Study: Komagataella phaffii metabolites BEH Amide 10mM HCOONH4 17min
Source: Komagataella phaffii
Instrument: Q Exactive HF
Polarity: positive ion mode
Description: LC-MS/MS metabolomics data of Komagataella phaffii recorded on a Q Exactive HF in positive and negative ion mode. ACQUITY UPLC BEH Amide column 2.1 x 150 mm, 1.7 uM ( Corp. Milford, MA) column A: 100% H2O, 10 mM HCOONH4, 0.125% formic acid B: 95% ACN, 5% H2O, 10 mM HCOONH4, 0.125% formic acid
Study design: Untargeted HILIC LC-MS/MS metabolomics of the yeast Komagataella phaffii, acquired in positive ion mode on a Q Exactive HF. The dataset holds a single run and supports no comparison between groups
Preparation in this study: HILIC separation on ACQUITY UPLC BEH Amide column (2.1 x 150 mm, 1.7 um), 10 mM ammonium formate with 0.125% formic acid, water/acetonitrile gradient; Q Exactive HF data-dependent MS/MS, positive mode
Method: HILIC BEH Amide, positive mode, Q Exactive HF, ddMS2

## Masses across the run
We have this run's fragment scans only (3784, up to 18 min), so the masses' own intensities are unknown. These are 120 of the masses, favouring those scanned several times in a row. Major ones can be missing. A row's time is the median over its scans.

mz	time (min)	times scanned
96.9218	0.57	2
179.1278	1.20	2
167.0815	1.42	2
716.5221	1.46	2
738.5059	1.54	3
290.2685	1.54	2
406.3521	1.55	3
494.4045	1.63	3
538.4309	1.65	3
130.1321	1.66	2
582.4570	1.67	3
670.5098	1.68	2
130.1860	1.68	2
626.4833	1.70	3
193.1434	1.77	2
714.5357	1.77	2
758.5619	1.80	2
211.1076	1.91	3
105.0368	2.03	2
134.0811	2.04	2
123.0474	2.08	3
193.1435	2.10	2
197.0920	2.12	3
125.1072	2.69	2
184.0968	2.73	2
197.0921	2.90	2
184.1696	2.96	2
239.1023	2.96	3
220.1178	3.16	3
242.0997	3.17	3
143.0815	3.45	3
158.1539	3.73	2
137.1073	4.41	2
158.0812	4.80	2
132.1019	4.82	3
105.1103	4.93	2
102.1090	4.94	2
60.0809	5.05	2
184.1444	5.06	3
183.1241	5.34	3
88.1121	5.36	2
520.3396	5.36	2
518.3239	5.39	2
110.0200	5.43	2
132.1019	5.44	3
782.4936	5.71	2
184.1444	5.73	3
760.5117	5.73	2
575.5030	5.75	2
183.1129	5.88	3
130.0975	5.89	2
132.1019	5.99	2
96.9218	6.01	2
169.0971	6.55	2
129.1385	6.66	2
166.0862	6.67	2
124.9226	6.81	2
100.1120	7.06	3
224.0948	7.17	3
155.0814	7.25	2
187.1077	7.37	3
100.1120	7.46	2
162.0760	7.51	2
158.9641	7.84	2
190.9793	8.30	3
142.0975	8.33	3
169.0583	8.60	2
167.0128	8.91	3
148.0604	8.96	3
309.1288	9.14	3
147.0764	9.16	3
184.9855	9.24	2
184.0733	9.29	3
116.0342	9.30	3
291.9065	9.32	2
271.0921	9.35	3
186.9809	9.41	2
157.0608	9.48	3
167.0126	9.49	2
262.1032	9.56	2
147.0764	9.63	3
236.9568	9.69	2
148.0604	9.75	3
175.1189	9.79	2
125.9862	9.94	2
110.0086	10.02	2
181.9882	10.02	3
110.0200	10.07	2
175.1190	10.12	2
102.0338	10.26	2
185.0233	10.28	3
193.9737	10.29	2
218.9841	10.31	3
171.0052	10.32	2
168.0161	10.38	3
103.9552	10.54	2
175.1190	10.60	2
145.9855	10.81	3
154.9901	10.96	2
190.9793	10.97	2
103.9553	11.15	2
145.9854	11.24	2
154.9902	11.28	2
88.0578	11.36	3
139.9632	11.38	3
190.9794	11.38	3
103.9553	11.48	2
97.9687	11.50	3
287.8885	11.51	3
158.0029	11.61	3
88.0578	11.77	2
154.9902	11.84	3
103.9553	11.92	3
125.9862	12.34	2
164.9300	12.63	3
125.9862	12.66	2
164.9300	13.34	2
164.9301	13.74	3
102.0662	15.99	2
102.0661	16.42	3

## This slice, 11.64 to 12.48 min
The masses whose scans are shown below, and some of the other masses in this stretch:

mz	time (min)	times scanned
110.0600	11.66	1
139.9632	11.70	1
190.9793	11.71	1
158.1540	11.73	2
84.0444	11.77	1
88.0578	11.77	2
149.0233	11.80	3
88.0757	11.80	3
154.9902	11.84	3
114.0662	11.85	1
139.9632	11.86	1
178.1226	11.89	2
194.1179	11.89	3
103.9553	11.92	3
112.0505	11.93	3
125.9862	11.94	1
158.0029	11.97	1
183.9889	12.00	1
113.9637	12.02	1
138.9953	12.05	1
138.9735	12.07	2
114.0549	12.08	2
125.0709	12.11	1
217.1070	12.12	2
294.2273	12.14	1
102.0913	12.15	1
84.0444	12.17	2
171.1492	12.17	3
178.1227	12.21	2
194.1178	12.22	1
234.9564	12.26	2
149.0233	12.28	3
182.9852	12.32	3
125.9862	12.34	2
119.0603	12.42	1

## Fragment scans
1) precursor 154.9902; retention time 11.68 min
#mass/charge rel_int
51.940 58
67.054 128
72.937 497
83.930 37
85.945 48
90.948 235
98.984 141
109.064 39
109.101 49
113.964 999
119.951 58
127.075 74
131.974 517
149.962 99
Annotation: Likely inorganic or metal-containing ion. Confidence 0.80.

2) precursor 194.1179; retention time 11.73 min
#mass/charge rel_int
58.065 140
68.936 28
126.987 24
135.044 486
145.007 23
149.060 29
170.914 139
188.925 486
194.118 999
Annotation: Tentatively (4-carboxyphenyl)methyl-trimethylazanium, C[N+](C)(C)Cc1ccc(C(=O)O)cc1 (C11H16NO2, [M]+). Confidence 0.68. Class: Benzene and substituted derivatives.
Peak assignments: 194.118 = C11H16NO2+ (precursor) | 149.060 = C9H9O2+ (loss of C2H7N) | 135.044 = C8H7O2+ (loss of C3H9N) | 58.065 = C3H8N+
Candidates for C11H16NO2 [M]+, with the chance of each: (4-carboxyphenyl)methyl-trimethylazanium, C[N+](C)(C)Cc1ccc(C(=O)O)cc1 0.68 | (3-carboxyphenyl)methyl-trimethylazanium, C[N+](C)(C)Cc1cccc(C(=O)O)c1 0.03 | none of these 0.29

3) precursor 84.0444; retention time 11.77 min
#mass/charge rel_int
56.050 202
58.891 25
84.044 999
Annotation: Ion C4H6NO+, likely [M+H]+ of C4H5NO; structure open. Confidence 0.86.
Peak assignments: 84.044 = C4H6NO+ (precursor) | 56.050 = C3H6N+ (loss of CO)

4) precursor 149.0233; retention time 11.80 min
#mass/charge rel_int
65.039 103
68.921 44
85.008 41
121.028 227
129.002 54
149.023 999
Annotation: Composition C8H5O3+; not identified further. Confidence 0.99.
Peak assignments: 149.023 = C8H5O3+ (precursor) | 121.028 = C7H5O2+ (loss of CO) | 65.039 = C5H5+ (loss of C3O3)

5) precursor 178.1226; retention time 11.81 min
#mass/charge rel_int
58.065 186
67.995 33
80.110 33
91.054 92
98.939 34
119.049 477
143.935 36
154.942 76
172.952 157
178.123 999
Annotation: Composition C11H16NO+; not identified further. Confidence 1.00.
Peak assignments: 178.123 = C11H16NO+ (precursor) | 119.049 = C8H7O+ (loss of C3H9N) | 91.054 = C7H7+ (loss of C4H9NO) | 58.065 = C3H8N+
Candidates for C11H16NO [M]+, with the chance of each: (3-formylphenyl)methyl-trimethylazanium, C[N+](C)(C)Cc1cccc(C=O)c1 0.17 | (2-formylphenyl)methyl-trimethylazanium, C[N+](C)(C)Cc1ccccc1C=O 0.17 | trimethyl(phenacyl)azanium, C[N+](C)(C)CC(=O)c1ccccc1 0.16 | (4-formylphenyl)methyl-trimethylazanium, C[N+](C)(C)Cc1ccc(C=O)cc1 0.04 | none of these 0.46

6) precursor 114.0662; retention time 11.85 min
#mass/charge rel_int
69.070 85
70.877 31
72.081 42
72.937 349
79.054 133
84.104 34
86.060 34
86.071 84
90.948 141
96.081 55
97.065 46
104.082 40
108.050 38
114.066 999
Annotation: Composition C4H8N3O+; not identified further.

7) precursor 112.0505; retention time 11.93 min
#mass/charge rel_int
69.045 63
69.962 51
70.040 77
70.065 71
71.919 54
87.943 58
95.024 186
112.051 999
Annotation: Ion C4H6N3O+, likely [M+H]+ of C4H5N3O; structure open. Confidence 1.00.
Peak assignments: 112.051 = C4H6N3O+ (precursor) | 95.024 = C4H3N2O+ (loss of NH3) | 69.045 = C3H5N2+ (loss of HNCO)
Candidates for C4H5N3O [M+H]+, with the chance of each: Cytosine, N=c1ccnc(O)[nH]1 0.38 | Isocytosine, Nc1nc(=O)cc[nH]1 0.11 | none of these 0.51

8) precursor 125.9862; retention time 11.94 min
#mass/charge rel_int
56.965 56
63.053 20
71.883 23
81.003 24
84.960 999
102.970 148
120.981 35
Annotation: Likely calcium adduct ion: CaC3H4NO2+. Confidence 0.65.

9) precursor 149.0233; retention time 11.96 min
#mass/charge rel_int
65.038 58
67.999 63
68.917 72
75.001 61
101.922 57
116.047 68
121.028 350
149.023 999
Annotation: Composition C8H5O3+; not identified further. Confidence 0.97.
Peak assignments: 149.023 = C8H5O3+ (precursor) | 121.028 = C7H5O2+ (loss of CO) | 65.038 = C5H5+ (loss of C3O3)

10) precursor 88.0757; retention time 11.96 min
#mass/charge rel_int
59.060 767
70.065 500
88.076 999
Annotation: Composition C4H10NO+; not identified further. A better scan would help confirm this.

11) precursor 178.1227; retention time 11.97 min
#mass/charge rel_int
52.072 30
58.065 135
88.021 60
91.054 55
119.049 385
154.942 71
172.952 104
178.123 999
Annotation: Composition C11H16NO+; not identified further. Confidence 1.00.
Peak assignments: 178.123 = C11H16NO+ (precursor) | 119.049 = C8H7O+ (loss of C3H9N) | 91.054 = C7H7+ (loss of C4H9NO) | 58.065 = C3H8N+
Candidates for C11H16NO [M]+, with the chance of each: (3-formylphenyl)methyl-trimethylazanium, C[N+](C)(C)Cc1cccc(C=O)c1 0.17 | (2-formylphenyl)methyl-trimethylazanium, C[N+](C)(C)Cc1ccccc1C=O 0.17 | trimethyl(phenacyl)azanium, C[N+](C)(C)CC(=O)c1ccccc1 0.16 | (4-formylphenyl)methyl-trimethylazanium, C[N+](C)(C)Cc1ccc(C=O)cc1 0.04 | none of these 0.46

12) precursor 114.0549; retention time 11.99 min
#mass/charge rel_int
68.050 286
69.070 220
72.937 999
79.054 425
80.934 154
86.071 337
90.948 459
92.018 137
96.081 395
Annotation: Best ion formula, uncertain: C5H8NO2+.

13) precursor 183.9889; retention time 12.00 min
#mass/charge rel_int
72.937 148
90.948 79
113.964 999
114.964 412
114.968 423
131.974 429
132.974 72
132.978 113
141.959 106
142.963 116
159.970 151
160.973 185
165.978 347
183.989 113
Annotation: Likely inorganic or metal-containing ion. Confidence 0.80.

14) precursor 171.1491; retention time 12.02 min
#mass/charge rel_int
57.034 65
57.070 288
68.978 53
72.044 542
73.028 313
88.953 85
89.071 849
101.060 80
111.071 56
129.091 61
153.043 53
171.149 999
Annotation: Ion C9H19N2O+, likely [M+H]+ of C9H18N2O; structure open. Confidence 0.89.
Peak assignments: 171.149 = C9H19N2O+ (precursor) | 89.071 = C3H9N2O+ (loss of C6H10) | 72.044 = C3H6NO+ (loss of C6H13N) | 57.070 = C4H9+ | 57.034 = C3H5O+
Candidates for C9H18N2O [M+H]+, with the chance of each: 3-Cyclohexyl-1,1-dimethylurea, CN(C)C(=O)NC1CCCCC1 0.14 | none of these 0.86

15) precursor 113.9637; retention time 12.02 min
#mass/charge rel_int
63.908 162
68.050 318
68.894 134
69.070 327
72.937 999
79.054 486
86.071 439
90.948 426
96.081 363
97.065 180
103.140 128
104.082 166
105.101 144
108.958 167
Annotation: Likely iron adduct ion: FeC2H4NO+. Confidence 0.97.

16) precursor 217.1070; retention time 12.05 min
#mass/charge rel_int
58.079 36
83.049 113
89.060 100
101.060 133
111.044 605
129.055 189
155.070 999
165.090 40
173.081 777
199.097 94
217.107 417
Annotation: Composition C10H17O5+; not identified further. Confidence 0.99.
Peak assignments: 217.107 = C10H17O5+ (precursor) | 199.097 = C10H15O4+ (loss of H2O) | 173.081 = C8H13O4+ (loss of C2H4O) | 155.070 = C8H11O3+ (loss of C2H6O2) | 129.055 = C6H9O3+ (loss of C4H8O2) | 111.044 = C6H7O2+ | 101.060 = C5H9O2+ | 89.060 = C4H9O2+ | 83.049 = C5H7O+

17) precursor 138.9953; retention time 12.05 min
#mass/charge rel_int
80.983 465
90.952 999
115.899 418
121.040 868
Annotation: Likely inorganic or metal-containing ion. Confidence 0.65.

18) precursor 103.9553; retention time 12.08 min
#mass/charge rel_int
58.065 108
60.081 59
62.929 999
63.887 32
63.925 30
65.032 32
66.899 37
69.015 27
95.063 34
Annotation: Not annotated.

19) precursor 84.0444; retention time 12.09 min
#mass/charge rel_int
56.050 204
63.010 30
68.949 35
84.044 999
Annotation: Ion C4H6NO+, likely [M+H]+ of C4H5NO; structure open. Confidence 0.90.
Peak assignments: 84.044 = C4H6NO+ (precursor) | 56.050 = C3H6N+ (loss of CO)
Candidates for C4H5NO [M+H]+, with the chance of each: allyl isocyanate, C=CCN=C=O 0.07 | 3-methylideneazetidin-2-one, C=C1CNC1=O 0.05 | 3-ethenylaziridin-2-one, C=CC1NC1=O 0.03 | none of these 0.85

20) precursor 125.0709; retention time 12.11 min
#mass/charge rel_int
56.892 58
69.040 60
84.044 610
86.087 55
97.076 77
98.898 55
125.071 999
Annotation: Composition C6H9N2O+; not identified further. Confidence 0.98.
Peak assignments: 125.071 = C6H9N2O+ (precursor) | 97.076 = C5H9N2+ (loss of CO) | 84.044 = C4H6NO+ (loss of C2H3N)

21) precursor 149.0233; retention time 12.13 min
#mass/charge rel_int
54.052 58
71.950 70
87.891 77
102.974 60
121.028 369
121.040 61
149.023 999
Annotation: Composition C8H5O3+; not identified further. Confidence 0.94.
Peak assignments: 149.023 = C8H5O3+ (precursor) | 121.028 = C7H5O2+ (loss of CO)

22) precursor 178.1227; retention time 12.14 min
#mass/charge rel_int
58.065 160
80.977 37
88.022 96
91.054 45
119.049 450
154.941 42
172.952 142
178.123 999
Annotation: Composition C11H16NO+; not identified further. Confidence 1.00.
Peak assignments: 178.123 = C11H16NO+ (precursor) | 119.049 = C8H7O+ (loss of C3H9N) | 91.054 = C7H7+ (loss of C4H9NO) | 58.065 = C3H8N+
Candidates for C11H16NO [M]+, with the chance of each: (3-formylphenyl)methyl-trimethylazanium, C[N+](C)(C)Cc1cccc(C=O)c1 0.17 | (2-formylphenyl)methyl-trimethylazanium, C[N+](C)(C)Cc1ccccc1C=O 0.17 | trimethyl(phenacyl)azanium, C[N+](C)(C)CC(=O)c1ccccc1 0.16 | (4-formylphenyl)methyl-trimethylazanium, C[N+](C)(C)Cc1ccc(C=O)cc1 0.04 | none of these 0.46

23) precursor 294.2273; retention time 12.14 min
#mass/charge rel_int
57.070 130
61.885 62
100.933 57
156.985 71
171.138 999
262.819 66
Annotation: Small ions: 57.070 C4H9+.

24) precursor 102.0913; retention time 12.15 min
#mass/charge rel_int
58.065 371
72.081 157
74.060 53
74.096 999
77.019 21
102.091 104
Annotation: Composition C5H12NO+; not identified further. Confidence 0.94.
Peak assignments: 102.091 = C5H12NO+ (precursor) | 74.096 = C4H12N+ (loss of CO) | 74.060 = C3H8NO+ (loss of C2H4) | 72.081 = C4H10N+ (loss of CH2O) | 58.065 = C3H8N+ (loss of C2H4O)

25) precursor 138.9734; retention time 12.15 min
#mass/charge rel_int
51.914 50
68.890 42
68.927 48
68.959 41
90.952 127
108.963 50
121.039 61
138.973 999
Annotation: Likely inorganic or metal-containing ion. Confidence 0.65.

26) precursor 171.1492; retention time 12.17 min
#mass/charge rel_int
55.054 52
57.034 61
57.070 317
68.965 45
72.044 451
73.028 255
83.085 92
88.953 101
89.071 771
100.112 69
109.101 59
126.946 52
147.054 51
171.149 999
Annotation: Ion C9H19N2O+, likely [M+H]+ of C9H18N2O; structure open. Confidence 0.95.
Peak assignments: 171.149 = C9H19N2O+ (precursor) | 109.101 = C8H13+ (loss of CH6N2O) | 100.112 = C6H14N+ (loss of C3H5NO) | 89.071 = C3H9N2O+ (loss of C6H10) | 83.085 = C6H11+ (loss of C3H8N2O) | 72.044 = C3H6NO+ (loss of C6H13N) | 57.070 = C4H9+ | 57.034 = C3H5O+ | 55.054 = C4H7+
Candidates for C9H18N2O [M+H]+, with the chance of each: 3-Cyclohexyl-1,1-dimethylurea, CN(C)C(=O)NC1CCCCC1 0.35 | none of these 0.65

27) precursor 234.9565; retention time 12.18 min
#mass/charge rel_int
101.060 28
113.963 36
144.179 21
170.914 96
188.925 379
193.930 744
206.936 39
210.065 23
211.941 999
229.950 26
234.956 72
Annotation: Likely inorganic or metal-containing ion. Confidence 0.80.

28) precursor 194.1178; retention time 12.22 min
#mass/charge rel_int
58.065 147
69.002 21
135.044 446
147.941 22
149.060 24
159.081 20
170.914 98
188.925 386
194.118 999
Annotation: Tentatively (4-carboxyphenyl)methyl-trimethylazanium, C[N+](C)(C)Cc1ccc(C(=O)O)cc1 (C11H16NO2, [M]+). Confidence 0.68. Class: Benzene and substituted derivatives.
Peak assignments: 194.118 = C11H16NO2+ (precursor) | 159.081 = C11H11O+ (loss of H2O + NH3) | 149.060 = C9H9O2+ (loss of C2H7N) | 135.044 = C8H7O2+ (loss of C3H9N) | 58.065 = C3H8N+
Candidates for C11H16NO2 [M]+, with the chance of each: (4-carboxyphenyl)methyl-trimethylazanium, C[N+](C)(C)Cc1ccc(C(=O)O)cc1 0.68 | (3-carboxyphenyl)methyl-trimethylazanium, C[N+](C)(C)Cc1cccc(C(=O)O)c1 0.03 | none of these 0.29

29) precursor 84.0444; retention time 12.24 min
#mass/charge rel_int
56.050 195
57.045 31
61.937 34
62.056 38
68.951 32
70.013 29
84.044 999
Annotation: Ion C4H6NO+, likely [M+H]+ of C4H5NO; structure open. Confidence 0.86.
Peak assignments: 84.044 = C4H6NO+ (precursor) | 56.050 = C3H6N+ (loss of CO)
Candidates for C4H5NO [M+H]+, with the chance of each: allyl isocyanate, C=CCN=C=O 0.12 | none of these 0.88

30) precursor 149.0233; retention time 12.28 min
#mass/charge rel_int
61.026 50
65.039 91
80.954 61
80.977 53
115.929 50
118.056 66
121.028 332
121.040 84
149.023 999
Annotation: Composition C8H5O3+; not identified further. Confidence 1.00.
Peak assignments: 149.023 = C8H5O3+ (precursor) | 121.028 = C7H5O2+ (loss of CO) | 65.039 = C5H5+ (loss of C3O3)

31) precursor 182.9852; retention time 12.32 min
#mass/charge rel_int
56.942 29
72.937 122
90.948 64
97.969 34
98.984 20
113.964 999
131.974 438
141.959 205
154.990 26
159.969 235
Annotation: Likely inorganic or metal-containing ion. Confidence 0.80.

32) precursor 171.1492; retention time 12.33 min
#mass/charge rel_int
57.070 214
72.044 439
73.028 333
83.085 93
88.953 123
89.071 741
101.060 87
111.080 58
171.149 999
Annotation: Ion C9H19N2O+, likely [M+H]+ of C9H18N2O; structure open. Confidence 0.96.
Peak assignments: 171.149 = C9H19N2O+ (precursor) | 111.080 = C7H11O+ (loss of C2H8N2) | 89.071 = C3H9N2O+ (loss of C6H10) | 83.085 = C6H11+ (loss of C3H8N2O) | 72.044 = C3H6NO+ (loss of C6H13N) | 57.070 = C4H9+
Candidates for C9H18N2O [M+H]+, with the chance of each: 3-Cyclohexyl-1,1-dimethylurea, CN(C)C(=O)NC1CCCCC1 0.36 | none of these 0.64

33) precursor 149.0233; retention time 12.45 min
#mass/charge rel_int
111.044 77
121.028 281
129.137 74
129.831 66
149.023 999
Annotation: Composition C8H5O3+; not identified further. Confidence 0.99.
Peak assignments: 149.023 = C8H5O3+ (precursor) | 121.028 = C7H5O2+ (loss of CO)

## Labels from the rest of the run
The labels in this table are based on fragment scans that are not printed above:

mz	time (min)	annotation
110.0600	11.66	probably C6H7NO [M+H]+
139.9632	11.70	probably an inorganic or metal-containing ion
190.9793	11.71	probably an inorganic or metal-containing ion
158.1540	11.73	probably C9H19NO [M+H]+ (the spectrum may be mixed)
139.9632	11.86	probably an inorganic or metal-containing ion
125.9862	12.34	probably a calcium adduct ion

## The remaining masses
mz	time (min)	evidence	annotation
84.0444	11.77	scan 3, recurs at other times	probably C4H5NO [M+H]+ (perhaps background, or a peak's tail)
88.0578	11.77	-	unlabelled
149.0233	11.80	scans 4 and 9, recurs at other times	C8H5O3+ (perhaps background, or a peak's tail)
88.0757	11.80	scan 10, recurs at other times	probably C4H10NO+ (perhaps background, or a peak's tail)
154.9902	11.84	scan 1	probably an inorganic or metal-containing ion
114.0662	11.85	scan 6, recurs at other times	probably C4H8N3O+ (perhaps background, or a peak's tail)
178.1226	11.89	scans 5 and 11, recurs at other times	C11H16NO+ (perhaps background, or a peak's tail)
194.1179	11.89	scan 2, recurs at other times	tentatively (4-carboxyphenyl)methyl-trimethylazanium, C11H16NO2 [M]+, usually a lab contaminant (perhaps background, or a peak's tail)
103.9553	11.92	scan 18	unlabelled
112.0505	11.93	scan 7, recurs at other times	probably C4H5N3O [M+H]+ (perhaps background, or a peak's tail)
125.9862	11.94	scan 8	probably a calcium adduct ion
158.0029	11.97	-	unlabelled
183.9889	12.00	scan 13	probably an inorganic or metal-containing ion
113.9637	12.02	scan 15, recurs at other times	probably an iron adduct ion (perhaps background, or a peak's tail)
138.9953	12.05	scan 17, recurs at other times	probably an inorganic or metal-containing ion (perhaps background, or a peak's tail)
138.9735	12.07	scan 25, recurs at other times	probably an inorganic or metal-containing ion (perhaps background, or a peak's tail)
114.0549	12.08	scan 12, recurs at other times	tentatively C5H8NO2+ (perhaps background, or a peak's tail)
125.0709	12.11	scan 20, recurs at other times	C6H9N2O+ (perhaps background, or a peak's tail)
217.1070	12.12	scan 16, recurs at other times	C10H17O5+ (perhaps background, or a peak's tail)
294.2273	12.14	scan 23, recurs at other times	unlabelled (perhaps background, or a peak's tail)
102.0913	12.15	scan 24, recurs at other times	C5H12NO+ (perhaps background, or a peak's tail)
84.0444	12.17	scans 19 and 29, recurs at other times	probably C4H5NO [M+H]+ (perhaps background, or a peak's tail)
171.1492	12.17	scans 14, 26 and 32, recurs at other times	probably C9H18N2O [M+H]+ (perhaps background, or a peak's tail)
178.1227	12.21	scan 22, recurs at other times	C11H16NO+ (perhaps background, or a peak's tail)
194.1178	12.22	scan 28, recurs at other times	tentatively (4-carboxyphenyl)methyl-trimethylazanium, C11H16NO2 [M]+, usually a lab contaminant (perhaps background, or a peak's tail)
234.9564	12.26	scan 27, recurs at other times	probably an inorganic or metal-containing ion (perhaps background, or a peak's tail)
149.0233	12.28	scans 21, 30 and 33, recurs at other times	C8H5O3+ (perhaps background, or a peak's tail)
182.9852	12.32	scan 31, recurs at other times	probably an inorganic or metal-containing ion (perhaps background, or a peak's tail)
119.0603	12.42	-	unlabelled